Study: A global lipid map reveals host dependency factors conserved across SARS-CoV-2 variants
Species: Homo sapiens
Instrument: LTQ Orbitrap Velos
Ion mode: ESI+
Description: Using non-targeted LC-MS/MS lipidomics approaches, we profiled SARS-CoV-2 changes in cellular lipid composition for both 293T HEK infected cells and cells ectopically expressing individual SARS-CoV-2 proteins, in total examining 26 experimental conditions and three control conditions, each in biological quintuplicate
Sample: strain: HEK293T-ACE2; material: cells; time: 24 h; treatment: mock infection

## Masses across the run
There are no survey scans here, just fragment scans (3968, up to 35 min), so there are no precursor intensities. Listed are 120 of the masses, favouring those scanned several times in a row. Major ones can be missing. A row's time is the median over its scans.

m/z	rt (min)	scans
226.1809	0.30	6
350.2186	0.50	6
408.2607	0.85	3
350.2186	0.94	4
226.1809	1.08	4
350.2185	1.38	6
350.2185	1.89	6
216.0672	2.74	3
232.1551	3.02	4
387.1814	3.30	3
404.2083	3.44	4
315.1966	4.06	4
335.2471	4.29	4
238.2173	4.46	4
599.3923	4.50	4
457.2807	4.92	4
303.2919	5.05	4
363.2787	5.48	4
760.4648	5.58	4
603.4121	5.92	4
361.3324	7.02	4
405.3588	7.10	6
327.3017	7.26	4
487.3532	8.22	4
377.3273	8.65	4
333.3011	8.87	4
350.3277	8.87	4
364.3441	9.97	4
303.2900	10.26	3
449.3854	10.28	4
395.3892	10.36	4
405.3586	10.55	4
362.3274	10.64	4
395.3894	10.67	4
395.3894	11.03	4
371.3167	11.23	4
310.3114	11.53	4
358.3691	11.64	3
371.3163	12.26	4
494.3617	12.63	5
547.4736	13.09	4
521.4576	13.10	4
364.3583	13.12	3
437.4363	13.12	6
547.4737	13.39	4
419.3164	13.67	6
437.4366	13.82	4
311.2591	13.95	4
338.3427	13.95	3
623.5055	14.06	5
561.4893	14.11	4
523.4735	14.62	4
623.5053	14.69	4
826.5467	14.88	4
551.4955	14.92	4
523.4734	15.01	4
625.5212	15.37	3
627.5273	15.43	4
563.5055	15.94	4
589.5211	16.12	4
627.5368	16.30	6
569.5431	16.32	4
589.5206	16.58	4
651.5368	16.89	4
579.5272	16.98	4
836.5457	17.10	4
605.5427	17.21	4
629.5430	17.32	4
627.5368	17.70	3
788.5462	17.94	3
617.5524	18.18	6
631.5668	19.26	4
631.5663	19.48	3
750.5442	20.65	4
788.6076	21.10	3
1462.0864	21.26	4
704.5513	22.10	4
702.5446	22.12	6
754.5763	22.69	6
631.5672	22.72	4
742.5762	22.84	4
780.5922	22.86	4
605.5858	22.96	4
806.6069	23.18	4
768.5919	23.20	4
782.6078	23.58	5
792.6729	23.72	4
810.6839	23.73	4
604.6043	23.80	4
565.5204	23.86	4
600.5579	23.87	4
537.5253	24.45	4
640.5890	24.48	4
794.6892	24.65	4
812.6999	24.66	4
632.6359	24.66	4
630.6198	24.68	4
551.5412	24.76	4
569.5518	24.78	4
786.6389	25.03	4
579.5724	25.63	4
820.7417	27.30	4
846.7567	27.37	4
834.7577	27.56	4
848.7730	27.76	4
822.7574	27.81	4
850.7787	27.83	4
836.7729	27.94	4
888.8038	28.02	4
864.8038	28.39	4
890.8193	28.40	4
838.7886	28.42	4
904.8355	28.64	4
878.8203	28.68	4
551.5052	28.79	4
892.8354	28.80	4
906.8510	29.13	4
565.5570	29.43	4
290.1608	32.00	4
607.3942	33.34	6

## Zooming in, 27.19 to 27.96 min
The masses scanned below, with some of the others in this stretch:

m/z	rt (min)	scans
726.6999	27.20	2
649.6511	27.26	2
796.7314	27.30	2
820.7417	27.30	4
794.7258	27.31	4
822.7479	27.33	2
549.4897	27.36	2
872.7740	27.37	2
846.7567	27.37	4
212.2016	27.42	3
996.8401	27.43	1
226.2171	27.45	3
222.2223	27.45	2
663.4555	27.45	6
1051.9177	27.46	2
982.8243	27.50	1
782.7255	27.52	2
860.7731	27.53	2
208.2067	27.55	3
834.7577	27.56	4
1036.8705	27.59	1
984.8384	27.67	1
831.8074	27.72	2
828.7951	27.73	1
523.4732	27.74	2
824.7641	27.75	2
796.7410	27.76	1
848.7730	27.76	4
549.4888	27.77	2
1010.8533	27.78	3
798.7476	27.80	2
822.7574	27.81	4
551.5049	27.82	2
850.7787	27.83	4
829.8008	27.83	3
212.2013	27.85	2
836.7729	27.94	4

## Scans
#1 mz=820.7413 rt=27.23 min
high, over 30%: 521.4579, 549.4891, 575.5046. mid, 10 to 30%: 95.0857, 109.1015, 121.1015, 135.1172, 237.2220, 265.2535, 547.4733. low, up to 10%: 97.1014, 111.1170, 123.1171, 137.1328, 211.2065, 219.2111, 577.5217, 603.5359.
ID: Lipid: TG 48:2 (C51H94O6, [M+NH4]+).

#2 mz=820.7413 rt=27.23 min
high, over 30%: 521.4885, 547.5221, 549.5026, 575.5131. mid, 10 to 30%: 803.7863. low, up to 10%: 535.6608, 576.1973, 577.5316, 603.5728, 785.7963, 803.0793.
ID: Best ion formula, uncertain: C51H98NO6+.

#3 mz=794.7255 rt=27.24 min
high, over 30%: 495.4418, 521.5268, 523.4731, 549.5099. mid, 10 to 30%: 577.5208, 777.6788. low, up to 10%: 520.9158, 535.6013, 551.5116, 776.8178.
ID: The ion is C49H96NO6+.

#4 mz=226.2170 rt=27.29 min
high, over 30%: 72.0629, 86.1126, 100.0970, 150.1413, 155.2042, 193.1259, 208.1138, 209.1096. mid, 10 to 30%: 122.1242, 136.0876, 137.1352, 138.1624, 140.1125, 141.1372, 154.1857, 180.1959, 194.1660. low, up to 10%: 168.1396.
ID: Best ion formula, uncertain: C14H28NO+. Much of the strong signal is not assigned to this ion.

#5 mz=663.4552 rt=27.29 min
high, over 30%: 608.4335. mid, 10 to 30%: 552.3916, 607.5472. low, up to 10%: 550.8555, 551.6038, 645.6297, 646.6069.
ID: The ion is C42H64O4P+. This scan alone may not settle the call.

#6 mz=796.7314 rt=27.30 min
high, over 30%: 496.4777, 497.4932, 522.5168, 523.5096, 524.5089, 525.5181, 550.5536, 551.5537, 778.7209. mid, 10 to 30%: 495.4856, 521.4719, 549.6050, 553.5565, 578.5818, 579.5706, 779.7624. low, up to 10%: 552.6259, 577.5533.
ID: Best ion formula, uncertain: C49H96NO6+. The selected precursor is its M+2 isotope peak.

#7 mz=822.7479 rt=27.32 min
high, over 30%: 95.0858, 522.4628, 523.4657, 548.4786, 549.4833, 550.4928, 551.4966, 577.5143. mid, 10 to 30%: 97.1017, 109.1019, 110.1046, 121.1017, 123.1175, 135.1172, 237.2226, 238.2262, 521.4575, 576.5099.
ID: The ion is C51H98NO6+. The selected precursor is its M+2 isotope peak.

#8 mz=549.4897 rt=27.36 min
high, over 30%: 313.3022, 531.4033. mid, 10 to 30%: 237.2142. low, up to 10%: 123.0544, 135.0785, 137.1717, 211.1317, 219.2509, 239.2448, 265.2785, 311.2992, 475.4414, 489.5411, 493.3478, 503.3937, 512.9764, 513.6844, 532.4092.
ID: The ion is C35H65O4+. This scan alone may not settle the call. Much of the strong signal is not assigned to this ion.

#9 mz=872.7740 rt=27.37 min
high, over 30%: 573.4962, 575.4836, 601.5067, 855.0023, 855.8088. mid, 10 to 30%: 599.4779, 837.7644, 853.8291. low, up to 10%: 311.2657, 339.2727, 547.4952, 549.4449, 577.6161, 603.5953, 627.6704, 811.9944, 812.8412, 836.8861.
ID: Best ion formula, uncertain: C55H102NO6+. Much of the strong signal is not assigned to this ion.

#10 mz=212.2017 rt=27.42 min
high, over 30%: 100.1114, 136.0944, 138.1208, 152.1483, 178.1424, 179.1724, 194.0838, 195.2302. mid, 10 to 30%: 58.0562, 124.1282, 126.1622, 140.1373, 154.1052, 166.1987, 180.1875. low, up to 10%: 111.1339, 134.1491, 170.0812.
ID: Best ion formula, uncertain: C13H26NO+. Much of the strong signal is not assigned to this ion.

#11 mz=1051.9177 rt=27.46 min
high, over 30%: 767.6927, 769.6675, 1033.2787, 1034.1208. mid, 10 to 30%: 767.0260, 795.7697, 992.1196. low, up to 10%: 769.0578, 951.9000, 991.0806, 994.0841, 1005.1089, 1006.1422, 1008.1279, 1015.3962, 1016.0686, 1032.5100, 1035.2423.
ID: Best ion formula, uncertain: C63H124N2O7P+. This scan alone may not settle the call.

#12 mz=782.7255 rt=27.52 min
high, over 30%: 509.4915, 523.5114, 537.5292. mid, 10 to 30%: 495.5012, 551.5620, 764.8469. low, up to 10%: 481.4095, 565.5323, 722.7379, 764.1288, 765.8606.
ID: The ion is C48H96NO6+.

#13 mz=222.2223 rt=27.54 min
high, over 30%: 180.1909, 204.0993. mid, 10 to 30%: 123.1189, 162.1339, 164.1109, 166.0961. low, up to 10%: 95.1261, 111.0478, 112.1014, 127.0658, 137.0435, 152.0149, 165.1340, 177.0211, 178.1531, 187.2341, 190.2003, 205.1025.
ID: Best ion formula, uncertain: C15H28N+. This scan alone may not settle the call. Much of the strong signal is not assigned to this ion.

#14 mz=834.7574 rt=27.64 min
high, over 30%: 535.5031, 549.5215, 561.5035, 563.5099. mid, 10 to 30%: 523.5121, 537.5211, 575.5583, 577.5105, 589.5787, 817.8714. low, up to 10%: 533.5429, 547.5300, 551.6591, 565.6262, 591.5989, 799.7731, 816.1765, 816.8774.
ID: The ion is C52H100NO6+.

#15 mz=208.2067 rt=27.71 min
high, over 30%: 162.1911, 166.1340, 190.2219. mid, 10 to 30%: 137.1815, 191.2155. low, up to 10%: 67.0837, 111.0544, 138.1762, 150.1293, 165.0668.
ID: Best ion formula, uncertain: C14H26N+. Much of the strong signal is not assigned to this ion.

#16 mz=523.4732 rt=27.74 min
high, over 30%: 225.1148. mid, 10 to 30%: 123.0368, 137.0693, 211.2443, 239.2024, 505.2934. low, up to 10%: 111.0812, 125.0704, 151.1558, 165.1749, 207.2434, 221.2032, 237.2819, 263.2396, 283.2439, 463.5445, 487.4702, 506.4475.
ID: The ion is C33H63O4+. This scan alone may not settle the call. Much of the strong signal is not assigned to this ion.

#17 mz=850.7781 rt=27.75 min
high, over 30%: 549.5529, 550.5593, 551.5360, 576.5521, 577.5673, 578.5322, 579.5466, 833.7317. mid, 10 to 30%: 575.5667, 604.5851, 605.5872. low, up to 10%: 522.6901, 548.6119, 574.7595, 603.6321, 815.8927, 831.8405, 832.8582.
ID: Best ion formula, uncertain: C53H102NO6+. The selected precursor is its M+2 isotope peak.

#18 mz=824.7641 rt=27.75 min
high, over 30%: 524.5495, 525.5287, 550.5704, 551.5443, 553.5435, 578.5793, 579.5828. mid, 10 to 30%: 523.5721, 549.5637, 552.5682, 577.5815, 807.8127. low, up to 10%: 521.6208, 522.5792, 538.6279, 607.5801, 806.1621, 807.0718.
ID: Best ion formula, uncertain: C51H100NO6+. The selected precursor is its M+2 isotope peak. (p = 0.62)

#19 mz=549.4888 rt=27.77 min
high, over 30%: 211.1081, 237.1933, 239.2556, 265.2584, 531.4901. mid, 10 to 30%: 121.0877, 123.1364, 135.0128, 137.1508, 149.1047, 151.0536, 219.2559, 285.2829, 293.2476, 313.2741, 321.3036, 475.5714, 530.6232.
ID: The ion is C35H65O4+. This scan alone may not settle the call. Much of the strong signal is not assigned to this ion.

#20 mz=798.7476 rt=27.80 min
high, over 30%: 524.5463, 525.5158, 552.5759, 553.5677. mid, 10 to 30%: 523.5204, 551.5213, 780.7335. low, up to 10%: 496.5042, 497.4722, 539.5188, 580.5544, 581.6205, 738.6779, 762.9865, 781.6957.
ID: Best ion formula, uncertain: C49H98NO6+. The selected precursor is its M+2 isotope peak.

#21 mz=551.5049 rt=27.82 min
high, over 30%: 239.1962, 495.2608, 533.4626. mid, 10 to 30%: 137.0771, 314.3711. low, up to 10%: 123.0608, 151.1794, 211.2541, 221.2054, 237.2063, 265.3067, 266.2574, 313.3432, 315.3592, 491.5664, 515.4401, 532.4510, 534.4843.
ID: The ion is C35H67O4+. This scan alone may not settle the call.

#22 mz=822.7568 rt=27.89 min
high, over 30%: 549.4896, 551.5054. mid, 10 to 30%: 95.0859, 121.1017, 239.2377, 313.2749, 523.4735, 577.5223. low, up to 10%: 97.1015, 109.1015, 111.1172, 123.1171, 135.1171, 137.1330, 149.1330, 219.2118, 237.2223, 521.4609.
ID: Lipid: TG 48:1 (C51H96O6, [M+NH4]+). Only the total of carbons and double bonds is known.

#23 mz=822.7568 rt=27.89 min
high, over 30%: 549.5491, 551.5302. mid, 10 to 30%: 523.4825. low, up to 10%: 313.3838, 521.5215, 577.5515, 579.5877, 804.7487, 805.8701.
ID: Best ion formula, uncertain: C51H100NO6+. This scan alone may not settle the call. (p = 0.72)

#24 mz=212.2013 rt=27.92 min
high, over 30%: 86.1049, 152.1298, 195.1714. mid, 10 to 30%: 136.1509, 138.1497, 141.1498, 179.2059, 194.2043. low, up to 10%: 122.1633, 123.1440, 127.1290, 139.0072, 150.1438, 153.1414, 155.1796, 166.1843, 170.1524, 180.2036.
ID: Best ion formula, uncertain: C13H26NO+. Much of the strong signal is not assigned to this ion.

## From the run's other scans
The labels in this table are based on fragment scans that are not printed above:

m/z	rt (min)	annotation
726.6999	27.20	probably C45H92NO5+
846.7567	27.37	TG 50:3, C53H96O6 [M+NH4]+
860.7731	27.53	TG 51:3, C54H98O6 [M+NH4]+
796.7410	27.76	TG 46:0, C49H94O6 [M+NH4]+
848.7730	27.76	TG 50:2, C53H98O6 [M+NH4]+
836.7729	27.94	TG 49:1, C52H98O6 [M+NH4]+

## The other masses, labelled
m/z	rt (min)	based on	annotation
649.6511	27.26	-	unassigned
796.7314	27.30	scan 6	perhaps an isotope peak of C49H96NO6+
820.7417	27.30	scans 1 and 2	TG 48:2, C51H94O6 [M+NH4]+
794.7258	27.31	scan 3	probably C49H96NO6+
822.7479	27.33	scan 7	perhaps an isotope peak of C51H98NO6+
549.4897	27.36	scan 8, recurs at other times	probably C35H65O4+ (the spectrum may be mixed) (perhaps background, or a peak's tail)
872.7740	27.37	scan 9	tentatively C55H102NO6+ (the spectrum may be mixed)
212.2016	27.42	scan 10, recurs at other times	tentatively C13H26NO+ (the spectrum may be mixed) (perhaps background, or a peak's tail)
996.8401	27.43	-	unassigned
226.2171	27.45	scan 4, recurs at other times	tentatively C14H28NO+ (the spectrum may be mixed) (perhaps background, or a peak's tail)
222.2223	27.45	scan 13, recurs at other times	tentatively C15H28N+ (the spectrum may be mixed) (perhaps background, or a peak's tail)
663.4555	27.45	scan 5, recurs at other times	probably C42H64O4P+ (perhaps background, or a peak's tail)
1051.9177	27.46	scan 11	tentatively C63H124N2O7P+
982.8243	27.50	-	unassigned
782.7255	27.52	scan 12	probably C48H96NO6+
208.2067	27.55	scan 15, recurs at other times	tentatively C14H26N+ (the spectrum may be mixed) (perhaps background, or a peak's tail)
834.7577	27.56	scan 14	probably C52H100NO6+
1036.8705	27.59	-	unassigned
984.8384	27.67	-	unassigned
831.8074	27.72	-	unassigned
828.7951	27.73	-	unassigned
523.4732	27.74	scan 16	probably C33H63O4+ (the spectrum may be mixed)
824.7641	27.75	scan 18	perhaps an isotope peak of C51H100NO6+
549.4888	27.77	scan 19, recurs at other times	probably C35H65O4+ (the spectrum may be mixed) (perhaps background, or a peak's tail)
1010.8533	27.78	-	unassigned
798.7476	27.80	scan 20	perhaps an isotope peak of C49H98NO6+
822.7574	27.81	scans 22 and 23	TG 48:1, C51H96O6 [M+NH4]+
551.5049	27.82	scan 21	probably C35H67O4+
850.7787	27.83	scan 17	perhaps an isotope peak of C53H102NO6+
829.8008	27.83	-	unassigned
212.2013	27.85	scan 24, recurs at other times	tentatively C13H26NO+ (the spectrum may be mixed) (perhaps background, or a peak's tail)